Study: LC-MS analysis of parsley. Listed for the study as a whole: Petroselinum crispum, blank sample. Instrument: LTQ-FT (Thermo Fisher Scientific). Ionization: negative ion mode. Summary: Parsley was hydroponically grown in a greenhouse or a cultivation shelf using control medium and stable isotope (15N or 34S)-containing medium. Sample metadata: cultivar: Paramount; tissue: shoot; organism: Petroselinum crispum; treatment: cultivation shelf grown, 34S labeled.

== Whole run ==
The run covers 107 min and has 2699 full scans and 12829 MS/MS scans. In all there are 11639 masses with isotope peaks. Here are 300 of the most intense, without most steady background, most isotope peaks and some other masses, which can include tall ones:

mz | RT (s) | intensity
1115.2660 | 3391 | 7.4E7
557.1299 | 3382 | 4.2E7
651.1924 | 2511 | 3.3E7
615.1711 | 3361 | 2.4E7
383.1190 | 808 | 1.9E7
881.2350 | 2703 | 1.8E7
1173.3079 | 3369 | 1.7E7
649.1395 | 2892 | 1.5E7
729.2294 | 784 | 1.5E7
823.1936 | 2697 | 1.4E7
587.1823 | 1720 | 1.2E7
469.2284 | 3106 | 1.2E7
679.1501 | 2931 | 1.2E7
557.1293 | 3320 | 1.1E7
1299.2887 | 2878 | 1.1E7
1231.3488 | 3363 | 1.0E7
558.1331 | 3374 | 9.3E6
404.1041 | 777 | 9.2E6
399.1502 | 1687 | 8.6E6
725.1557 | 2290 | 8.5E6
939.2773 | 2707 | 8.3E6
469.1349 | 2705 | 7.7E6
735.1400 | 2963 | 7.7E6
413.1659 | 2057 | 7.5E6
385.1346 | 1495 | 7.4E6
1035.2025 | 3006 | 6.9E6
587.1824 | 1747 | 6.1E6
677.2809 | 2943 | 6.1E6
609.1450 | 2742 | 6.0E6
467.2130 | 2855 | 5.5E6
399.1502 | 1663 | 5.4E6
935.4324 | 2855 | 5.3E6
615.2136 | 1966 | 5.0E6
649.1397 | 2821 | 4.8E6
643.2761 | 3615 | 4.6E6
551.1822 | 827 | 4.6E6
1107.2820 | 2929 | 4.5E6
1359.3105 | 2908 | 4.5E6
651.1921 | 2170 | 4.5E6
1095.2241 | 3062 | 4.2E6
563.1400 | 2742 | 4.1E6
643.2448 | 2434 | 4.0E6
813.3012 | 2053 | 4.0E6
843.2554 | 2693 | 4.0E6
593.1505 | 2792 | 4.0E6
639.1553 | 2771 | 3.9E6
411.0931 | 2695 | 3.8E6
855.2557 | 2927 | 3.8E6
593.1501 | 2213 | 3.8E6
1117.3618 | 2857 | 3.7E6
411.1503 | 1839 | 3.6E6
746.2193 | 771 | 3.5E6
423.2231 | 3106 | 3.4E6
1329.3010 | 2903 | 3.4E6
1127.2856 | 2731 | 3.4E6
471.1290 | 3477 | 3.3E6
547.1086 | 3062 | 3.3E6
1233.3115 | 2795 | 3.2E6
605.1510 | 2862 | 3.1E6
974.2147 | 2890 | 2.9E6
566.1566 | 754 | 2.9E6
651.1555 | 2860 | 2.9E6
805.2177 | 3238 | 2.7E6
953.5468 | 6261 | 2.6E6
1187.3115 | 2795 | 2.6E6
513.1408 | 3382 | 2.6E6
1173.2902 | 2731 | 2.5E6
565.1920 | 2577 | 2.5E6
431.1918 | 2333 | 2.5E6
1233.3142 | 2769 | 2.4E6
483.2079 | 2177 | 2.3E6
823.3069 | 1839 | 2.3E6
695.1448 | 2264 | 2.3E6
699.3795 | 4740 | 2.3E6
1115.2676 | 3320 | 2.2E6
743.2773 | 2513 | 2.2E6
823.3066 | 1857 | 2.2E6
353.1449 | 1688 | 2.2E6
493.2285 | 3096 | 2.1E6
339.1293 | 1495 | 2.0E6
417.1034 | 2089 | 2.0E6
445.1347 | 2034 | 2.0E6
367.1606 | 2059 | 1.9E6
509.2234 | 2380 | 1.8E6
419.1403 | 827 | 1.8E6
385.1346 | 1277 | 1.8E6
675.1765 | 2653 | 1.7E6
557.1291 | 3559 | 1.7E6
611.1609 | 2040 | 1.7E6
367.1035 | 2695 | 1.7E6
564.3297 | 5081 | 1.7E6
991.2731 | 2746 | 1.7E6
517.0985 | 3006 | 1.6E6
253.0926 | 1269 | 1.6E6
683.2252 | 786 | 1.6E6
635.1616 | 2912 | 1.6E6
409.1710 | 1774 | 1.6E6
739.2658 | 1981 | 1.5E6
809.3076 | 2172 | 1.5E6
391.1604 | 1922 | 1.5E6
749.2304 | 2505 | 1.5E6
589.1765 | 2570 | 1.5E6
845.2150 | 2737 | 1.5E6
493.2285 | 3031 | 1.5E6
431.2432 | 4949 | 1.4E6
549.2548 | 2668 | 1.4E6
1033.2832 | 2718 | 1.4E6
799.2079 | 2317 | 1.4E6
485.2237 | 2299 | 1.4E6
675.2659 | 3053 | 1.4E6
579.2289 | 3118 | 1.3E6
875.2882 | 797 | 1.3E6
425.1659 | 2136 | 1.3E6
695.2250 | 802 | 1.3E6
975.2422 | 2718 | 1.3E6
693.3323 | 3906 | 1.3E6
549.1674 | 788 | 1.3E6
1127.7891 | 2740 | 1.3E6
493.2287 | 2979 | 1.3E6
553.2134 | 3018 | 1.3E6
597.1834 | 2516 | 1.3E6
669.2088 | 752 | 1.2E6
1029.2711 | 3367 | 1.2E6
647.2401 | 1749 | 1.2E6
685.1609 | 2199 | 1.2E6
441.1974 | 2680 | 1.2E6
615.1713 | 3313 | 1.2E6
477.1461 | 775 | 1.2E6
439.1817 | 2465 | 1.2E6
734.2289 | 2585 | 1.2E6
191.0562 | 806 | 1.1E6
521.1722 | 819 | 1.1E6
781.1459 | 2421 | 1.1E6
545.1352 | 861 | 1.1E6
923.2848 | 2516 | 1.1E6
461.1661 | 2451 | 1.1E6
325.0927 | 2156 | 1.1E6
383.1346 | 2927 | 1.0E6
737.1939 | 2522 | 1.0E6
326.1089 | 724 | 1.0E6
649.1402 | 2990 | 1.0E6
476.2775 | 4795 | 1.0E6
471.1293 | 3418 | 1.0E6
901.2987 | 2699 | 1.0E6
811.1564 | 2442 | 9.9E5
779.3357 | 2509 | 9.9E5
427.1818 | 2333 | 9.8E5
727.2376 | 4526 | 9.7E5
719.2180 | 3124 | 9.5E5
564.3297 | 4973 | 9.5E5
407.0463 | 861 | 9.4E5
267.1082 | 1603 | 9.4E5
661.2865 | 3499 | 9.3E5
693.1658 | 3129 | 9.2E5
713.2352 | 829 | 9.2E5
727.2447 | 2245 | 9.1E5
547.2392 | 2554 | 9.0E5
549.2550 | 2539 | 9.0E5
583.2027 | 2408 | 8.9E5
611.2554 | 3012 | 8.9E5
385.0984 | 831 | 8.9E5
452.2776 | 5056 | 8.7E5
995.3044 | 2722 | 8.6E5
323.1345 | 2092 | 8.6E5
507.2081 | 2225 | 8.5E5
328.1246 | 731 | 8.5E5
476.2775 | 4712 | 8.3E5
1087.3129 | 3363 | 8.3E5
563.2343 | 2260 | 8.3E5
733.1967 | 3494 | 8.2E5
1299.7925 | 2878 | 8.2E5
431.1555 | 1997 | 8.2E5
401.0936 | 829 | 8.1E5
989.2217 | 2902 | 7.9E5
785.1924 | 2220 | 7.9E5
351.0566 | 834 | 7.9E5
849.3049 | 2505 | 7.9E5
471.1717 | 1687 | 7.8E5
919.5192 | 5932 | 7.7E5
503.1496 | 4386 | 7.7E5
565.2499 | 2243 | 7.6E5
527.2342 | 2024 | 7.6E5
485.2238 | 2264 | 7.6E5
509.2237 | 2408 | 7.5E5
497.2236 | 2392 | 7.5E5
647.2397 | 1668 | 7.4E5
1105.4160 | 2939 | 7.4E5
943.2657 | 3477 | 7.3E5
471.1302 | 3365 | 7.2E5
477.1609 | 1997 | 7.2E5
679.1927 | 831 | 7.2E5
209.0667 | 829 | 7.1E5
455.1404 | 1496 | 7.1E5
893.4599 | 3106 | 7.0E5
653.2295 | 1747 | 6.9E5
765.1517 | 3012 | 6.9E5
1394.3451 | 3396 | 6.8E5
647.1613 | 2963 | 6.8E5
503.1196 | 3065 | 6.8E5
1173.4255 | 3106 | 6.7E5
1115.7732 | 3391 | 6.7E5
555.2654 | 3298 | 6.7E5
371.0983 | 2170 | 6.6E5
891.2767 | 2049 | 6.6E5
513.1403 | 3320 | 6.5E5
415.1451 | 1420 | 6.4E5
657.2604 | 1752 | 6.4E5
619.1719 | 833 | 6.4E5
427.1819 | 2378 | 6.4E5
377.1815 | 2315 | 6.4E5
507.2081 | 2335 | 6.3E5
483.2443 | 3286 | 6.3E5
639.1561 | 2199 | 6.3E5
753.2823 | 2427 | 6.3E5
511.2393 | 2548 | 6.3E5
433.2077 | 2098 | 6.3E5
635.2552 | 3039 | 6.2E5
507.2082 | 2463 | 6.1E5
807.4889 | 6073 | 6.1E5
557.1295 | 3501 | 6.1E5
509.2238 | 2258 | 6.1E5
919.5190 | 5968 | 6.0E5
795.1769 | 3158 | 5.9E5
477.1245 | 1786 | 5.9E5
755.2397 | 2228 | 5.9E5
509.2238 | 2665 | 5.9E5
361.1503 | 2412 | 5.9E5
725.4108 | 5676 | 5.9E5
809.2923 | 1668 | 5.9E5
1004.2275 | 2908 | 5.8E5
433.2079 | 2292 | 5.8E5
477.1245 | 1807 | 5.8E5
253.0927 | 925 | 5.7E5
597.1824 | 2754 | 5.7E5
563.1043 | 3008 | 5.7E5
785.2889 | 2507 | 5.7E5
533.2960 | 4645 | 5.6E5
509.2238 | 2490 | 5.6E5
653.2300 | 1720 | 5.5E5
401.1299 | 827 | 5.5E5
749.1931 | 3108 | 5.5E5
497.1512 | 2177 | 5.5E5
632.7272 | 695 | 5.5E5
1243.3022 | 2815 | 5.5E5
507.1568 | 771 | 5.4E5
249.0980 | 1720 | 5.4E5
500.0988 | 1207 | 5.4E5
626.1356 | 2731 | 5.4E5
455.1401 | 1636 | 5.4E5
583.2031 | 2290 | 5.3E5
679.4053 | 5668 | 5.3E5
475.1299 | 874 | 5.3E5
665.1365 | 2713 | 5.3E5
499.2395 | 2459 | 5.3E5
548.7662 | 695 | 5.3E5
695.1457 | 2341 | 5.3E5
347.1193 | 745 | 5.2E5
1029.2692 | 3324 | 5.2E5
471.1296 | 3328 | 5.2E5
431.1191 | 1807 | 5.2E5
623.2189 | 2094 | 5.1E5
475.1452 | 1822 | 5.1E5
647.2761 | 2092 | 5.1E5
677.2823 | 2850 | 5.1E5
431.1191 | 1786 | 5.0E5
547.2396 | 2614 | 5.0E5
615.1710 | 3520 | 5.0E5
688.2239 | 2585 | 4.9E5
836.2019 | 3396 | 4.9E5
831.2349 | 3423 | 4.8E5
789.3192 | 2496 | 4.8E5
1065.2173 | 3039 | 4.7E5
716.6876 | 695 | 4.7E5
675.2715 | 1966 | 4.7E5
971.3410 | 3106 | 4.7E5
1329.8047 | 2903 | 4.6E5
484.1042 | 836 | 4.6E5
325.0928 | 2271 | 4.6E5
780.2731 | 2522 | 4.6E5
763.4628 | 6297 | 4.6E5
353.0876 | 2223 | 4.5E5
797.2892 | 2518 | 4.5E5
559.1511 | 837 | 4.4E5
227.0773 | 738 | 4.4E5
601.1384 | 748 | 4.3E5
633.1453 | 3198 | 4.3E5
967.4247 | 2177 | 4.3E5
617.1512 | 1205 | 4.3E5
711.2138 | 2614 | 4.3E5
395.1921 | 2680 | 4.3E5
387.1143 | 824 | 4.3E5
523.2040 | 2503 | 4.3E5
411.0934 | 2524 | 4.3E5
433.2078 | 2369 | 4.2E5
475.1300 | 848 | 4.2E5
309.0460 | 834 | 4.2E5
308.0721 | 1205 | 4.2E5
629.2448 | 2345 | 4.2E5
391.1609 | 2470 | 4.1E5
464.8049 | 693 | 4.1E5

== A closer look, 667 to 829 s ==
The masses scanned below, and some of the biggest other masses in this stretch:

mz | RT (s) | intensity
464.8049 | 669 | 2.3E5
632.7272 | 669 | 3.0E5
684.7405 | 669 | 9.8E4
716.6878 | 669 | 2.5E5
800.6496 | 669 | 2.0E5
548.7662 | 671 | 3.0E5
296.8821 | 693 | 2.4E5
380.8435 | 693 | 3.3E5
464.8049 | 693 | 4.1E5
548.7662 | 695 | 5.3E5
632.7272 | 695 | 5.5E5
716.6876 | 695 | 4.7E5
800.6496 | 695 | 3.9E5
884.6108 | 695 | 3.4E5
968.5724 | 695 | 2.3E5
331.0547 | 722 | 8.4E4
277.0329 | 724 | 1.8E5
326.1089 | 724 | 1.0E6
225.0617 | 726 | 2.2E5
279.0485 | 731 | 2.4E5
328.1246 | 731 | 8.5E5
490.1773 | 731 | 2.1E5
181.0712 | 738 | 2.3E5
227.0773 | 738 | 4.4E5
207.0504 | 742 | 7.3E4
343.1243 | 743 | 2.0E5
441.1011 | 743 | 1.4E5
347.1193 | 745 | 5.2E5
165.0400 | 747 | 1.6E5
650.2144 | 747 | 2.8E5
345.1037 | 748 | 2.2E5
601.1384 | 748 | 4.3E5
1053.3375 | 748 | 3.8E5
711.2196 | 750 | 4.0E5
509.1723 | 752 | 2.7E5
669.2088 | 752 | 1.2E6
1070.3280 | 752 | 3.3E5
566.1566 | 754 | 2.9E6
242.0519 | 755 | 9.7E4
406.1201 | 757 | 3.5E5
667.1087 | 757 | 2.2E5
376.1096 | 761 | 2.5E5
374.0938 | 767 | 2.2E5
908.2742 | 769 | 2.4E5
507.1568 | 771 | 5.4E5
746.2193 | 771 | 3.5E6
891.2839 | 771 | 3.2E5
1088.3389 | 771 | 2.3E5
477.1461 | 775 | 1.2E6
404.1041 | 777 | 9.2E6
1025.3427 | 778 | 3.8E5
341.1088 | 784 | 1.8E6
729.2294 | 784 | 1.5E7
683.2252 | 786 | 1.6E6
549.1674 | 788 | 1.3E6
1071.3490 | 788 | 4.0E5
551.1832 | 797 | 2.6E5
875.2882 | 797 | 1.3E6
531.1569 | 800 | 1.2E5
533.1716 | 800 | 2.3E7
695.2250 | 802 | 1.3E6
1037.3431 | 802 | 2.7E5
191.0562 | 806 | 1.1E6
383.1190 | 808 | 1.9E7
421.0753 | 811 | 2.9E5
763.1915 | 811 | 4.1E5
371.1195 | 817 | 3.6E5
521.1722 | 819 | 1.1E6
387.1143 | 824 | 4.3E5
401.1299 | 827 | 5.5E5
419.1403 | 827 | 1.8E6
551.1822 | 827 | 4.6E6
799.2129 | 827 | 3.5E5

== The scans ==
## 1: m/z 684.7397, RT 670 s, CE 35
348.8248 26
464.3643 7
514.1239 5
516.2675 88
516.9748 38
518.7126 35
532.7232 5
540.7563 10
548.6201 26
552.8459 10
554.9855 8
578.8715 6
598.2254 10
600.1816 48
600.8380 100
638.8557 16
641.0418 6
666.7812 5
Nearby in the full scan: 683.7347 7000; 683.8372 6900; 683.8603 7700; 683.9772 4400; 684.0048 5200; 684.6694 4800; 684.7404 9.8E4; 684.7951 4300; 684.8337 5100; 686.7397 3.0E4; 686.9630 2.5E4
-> Reads as inorganic or metal-containing ion. Estimated probability 0.65.

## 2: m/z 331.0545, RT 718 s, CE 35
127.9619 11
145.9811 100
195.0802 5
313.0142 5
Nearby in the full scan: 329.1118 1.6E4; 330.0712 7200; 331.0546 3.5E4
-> Reads as inorganic or metal-containing ion. Estimated probability 0.65.

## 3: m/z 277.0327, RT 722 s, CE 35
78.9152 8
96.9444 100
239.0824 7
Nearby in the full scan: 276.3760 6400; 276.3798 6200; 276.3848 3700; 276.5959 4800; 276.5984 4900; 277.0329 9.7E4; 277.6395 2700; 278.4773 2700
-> Reads as inorganic or metal-containing ion. Estimated probability 0.65.

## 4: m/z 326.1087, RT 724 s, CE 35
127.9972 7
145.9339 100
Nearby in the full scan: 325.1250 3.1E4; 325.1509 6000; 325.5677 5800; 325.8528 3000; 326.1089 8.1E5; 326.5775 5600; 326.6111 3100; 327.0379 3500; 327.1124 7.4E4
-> Candidate ion formulas, none certain: C17H22Cl2NO-, score 0.29. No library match.

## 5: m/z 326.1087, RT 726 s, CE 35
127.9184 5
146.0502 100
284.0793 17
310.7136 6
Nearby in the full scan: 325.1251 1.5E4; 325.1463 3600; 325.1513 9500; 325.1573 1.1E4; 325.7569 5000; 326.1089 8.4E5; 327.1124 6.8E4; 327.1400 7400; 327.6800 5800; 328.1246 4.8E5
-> Candidate ion formulas, none certain: C16H22ClNO2P-, score 0.12. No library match.

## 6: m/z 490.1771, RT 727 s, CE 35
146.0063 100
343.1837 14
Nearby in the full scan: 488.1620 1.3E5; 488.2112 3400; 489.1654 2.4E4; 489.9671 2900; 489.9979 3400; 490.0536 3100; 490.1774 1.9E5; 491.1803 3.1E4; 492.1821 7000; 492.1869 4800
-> Tentative composition C22H28N5O6S-. Estimated probability 0.65.

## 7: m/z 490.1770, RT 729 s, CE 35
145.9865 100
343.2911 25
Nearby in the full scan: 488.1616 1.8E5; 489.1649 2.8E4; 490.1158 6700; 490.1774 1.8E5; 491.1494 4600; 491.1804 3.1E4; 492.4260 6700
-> Tentative composition C22H28N5O6S-. Estimated probability 0.53.
Peaks: 145.9865: C4H2O6-•

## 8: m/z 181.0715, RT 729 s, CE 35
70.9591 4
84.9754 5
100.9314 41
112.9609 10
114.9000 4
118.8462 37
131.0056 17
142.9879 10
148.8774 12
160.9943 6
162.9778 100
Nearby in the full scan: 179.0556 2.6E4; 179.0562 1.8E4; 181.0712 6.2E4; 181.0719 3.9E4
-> Tentative composition C6H13O6-. This scan alone may not settle the call. Some main peaks are unassigned, so the spectrum may be mixed.

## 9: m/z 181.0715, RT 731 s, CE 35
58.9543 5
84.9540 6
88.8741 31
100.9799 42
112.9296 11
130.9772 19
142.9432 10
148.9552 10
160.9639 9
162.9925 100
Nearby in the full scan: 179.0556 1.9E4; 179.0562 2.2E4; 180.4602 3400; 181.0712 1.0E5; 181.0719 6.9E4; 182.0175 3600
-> Tentative composition C6H13O6-. Some main peaks are unassigned, so the spectrum may be mixed.

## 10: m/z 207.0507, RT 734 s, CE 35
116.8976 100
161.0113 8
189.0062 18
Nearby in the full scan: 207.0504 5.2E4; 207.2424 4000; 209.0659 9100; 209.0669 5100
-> Tentative composition C7H11O7-. Another ion of the same compound would help confirm this. Some main peaks are unassigned, so the spectrum may be mixed.

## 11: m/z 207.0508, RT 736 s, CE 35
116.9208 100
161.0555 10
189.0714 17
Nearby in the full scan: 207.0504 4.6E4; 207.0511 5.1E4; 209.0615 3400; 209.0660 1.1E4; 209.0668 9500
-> Tentative composition C7H11O7-. Another ion of the same compound would help confirm this. Some main peaks are unassigned, so the spectrum may be mixed.

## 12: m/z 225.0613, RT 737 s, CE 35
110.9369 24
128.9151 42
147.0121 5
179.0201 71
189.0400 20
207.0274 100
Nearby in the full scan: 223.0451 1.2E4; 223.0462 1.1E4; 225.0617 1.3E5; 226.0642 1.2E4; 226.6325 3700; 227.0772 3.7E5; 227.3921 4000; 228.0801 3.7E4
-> The ion is C7H13O8-. This scan alone may not settle the call. Some main peaks are unassigned, so the spectrum may be mixed.

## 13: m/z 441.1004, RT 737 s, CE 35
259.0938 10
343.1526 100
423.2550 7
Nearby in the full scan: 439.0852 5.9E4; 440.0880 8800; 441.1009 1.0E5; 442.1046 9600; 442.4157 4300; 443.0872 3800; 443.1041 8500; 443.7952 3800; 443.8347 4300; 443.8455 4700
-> Candidate ion formulas, none certain: C15H25N2O9S2-, score 0.34. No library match.

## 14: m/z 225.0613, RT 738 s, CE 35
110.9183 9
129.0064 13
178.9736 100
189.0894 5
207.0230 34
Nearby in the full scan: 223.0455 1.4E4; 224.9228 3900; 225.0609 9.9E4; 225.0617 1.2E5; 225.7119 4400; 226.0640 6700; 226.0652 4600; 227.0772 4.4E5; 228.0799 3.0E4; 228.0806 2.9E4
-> Tentative composition C7H13O8-. Some main peaks are unassigned, so the spectrum may be mixed.

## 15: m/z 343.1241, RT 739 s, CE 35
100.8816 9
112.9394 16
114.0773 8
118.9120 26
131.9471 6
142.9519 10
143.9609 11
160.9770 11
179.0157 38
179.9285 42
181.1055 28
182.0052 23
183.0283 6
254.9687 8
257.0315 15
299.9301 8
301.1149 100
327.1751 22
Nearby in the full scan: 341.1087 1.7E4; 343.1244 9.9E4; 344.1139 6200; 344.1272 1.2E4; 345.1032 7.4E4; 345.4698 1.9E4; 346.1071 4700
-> Tentative composition C12H23O11-. Some main peaks are unassigned, so the spectrum may be mixed.

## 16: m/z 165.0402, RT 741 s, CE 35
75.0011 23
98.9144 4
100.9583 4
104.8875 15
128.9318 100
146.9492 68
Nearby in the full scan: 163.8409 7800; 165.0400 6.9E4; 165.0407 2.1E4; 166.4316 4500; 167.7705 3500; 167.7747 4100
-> Tentative composition C5H9O6-. Some main peaks are unassigned, so the spectrum may be mixed.

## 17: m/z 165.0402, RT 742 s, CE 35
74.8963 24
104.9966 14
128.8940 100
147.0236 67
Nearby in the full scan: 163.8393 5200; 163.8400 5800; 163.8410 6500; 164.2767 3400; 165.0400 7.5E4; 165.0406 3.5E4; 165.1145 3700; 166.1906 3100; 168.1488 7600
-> Tentative composition C5H9O6-. Some main peaks are unassigned, so the spectrum may be mixed.

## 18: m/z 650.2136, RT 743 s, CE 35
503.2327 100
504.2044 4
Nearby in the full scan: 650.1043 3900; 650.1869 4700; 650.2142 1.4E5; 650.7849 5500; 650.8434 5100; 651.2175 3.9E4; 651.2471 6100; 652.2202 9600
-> Candidate ion formulas, none certain: C23H40NO20-, score 0.77; C36H32N3O9-, score 0.11. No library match.

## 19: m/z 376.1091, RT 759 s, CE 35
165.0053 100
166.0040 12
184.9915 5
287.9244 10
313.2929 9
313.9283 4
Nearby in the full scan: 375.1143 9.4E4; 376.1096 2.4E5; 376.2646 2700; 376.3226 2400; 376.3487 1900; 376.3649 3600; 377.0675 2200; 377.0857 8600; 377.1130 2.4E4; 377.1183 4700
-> Formula: undetermined. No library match.

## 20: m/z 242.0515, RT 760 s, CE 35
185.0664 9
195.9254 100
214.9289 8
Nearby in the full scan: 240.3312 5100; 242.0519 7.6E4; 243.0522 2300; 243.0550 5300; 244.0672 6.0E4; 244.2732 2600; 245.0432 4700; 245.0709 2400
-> Reads as inorganic or metal-containing ion. Estimated probability 0.65.

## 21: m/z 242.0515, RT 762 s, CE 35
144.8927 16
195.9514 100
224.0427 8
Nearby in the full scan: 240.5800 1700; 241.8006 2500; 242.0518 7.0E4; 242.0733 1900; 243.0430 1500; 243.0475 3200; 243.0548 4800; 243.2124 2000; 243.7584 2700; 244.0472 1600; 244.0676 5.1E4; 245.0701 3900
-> Reads as inorganic or metal-containing ion. Estimated probability 0.65.

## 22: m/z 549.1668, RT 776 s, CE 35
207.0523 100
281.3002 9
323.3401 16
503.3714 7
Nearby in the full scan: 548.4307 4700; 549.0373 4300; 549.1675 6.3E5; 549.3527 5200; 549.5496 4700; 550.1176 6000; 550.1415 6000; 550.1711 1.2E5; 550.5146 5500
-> Tentative composition C19H33O18-. This scan alone may not settle the call.

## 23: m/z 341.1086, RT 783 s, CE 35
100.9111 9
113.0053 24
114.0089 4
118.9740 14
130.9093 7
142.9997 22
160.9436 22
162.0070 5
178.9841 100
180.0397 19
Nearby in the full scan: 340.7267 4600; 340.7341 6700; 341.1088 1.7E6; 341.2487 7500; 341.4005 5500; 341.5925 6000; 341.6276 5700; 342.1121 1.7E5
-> Tentative composition C12H21O11-.

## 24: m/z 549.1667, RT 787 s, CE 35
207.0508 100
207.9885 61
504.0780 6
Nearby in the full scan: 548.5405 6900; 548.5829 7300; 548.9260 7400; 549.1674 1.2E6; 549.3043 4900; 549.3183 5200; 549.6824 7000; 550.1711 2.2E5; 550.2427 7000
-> Tentative composition C19H33O18-. Estimated probability 0.68.
Peaks: 207.0508: C7H11O7-

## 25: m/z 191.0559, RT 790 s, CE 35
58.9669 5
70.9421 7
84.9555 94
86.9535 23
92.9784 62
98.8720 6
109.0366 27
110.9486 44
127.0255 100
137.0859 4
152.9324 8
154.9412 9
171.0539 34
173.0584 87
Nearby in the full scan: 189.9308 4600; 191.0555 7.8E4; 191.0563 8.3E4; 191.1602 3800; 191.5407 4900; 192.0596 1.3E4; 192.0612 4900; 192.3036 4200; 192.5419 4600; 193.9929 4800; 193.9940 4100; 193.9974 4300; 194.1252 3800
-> Tentative composition C7H11O6-. Some main peaks are unassigned, so the spectrum may be mixed. The spectrum may be mixed.

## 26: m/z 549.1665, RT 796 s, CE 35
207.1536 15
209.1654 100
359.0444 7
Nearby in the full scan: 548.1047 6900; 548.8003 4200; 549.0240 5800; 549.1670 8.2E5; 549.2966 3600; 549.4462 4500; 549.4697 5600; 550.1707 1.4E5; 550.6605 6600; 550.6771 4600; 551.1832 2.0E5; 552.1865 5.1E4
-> Tentative composition C19H33O18-. This scan alone may not settle the call. Some main peaks are unassigned, so the spectrum may be mixed.

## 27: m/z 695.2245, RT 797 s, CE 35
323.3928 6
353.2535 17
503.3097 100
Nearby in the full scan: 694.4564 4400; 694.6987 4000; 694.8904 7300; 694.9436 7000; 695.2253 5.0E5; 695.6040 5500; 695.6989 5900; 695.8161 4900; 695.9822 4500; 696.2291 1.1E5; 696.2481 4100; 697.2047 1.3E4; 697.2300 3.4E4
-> Tentative composition C25H43O22-. This scan alone may not settle the call. Some main peaks are unassigned, so the spectrum may be mixed.

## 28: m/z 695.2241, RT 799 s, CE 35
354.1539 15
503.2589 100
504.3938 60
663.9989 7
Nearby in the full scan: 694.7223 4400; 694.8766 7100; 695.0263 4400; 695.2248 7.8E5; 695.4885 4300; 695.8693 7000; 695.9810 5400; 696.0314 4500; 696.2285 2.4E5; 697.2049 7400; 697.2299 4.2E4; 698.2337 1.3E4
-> Tentative composition C25H43O22-. This scan alone may not settle the call. Some main peaks are unassigned, so the spectrum may be mixed.

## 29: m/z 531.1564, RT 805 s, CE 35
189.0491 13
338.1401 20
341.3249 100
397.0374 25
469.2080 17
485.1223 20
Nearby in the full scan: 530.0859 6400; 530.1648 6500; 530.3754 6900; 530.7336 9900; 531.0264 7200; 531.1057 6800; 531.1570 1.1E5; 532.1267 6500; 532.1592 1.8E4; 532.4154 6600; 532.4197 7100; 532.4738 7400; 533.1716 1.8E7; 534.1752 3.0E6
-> Tentative composition C19H31O17-. Another ion of the same compound would help confirm this. Some main peaks are unassigned, so the spectrum may be mixed.

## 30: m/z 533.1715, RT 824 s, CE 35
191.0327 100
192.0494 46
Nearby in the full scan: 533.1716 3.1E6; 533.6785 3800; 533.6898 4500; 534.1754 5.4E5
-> Tentative composition C19H33O17-. This scan alone may not settle the call. Some main peaks are unassigned, so the spectrum may be mixed.

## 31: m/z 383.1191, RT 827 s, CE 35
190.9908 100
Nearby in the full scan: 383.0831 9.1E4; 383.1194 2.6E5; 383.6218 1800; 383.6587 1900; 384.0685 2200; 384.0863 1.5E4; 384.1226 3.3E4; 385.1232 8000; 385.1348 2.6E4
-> Tentative composition C14H23O12-. This scan alone may not settle the call. Some main peaks are unassigned, so the spectrum may be mixed.

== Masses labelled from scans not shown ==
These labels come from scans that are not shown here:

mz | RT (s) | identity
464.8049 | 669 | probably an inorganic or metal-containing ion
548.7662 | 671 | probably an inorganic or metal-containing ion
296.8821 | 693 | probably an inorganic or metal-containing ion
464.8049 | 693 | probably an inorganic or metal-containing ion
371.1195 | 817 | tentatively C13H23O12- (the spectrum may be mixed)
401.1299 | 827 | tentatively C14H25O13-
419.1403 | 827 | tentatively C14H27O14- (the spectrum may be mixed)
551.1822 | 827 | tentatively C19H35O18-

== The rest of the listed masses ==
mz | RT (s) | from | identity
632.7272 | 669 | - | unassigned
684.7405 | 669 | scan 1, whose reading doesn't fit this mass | unassigned
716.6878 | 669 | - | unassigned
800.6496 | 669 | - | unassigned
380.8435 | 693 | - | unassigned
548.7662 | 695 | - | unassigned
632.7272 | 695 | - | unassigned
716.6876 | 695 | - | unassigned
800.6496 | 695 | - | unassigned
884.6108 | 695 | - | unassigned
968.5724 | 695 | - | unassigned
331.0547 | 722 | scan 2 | probably an inorganic or metal-containing ion
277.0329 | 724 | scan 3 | probably an inorganic or metal-containing ion
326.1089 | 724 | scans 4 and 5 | unassigned
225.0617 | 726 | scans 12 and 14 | probably C7H13O8- (the spectrum may be mixed)
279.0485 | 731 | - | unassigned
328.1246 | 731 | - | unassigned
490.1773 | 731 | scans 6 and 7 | tentatively C22H28N5O6S-
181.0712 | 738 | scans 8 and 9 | tentatively C6H13O6- (the spectrum may be mixed)
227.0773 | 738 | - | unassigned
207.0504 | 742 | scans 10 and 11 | tentatively C7H11O7- (the spectrum may be mixed)
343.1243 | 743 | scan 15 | tentatively C12H23O11- (the spectrum may be mixed)
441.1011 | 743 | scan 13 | unassigned
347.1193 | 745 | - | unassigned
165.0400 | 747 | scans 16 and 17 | tentatively C5H9O6- (the spectrum may be mixed)
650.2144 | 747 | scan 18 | unassigned
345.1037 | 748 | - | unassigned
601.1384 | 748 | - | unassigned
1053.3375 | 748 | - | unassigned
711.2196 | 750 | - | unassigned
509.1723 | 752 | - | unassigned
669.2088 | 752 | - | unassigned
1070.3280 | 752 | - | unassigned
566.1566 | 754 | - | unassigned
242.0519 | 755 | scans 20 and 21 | probably an inorganic or metal-containing ion
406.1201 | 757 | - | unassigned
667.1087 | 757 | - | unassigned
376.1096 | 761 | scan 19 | unassigned
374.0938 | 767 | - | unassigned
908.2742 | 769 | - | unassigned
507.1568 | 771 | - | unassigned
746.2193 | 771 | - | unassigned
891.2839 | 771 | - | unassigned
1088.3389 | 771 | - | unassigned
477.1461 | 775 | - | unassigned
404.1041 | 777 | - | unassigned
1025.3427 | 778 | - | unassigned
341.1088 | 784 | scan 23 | tentatively C12H21O11-
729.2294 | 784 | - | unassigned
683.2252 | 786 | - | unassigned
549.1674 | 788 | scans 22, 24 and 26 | tentatively C19H33O18-
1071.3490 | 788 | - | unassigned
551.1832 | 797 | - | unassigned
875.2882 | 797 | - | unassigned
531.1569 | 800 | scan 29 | tentatively C19H31O17- (the spectrum may be mixed)
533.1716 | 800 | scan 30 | tentatively C19H33O17- (the spectrum may be mixed)
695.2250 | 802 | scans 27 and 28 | tentatively C25H43O22- (the spectrum may be mixed)
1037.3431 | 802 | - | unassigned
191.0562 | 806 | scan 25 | tentatively C7H11O6- (the spectrum may be mixed)
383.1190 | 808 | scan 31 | tentatively C14H23O12- (the spectrum may be mixed)
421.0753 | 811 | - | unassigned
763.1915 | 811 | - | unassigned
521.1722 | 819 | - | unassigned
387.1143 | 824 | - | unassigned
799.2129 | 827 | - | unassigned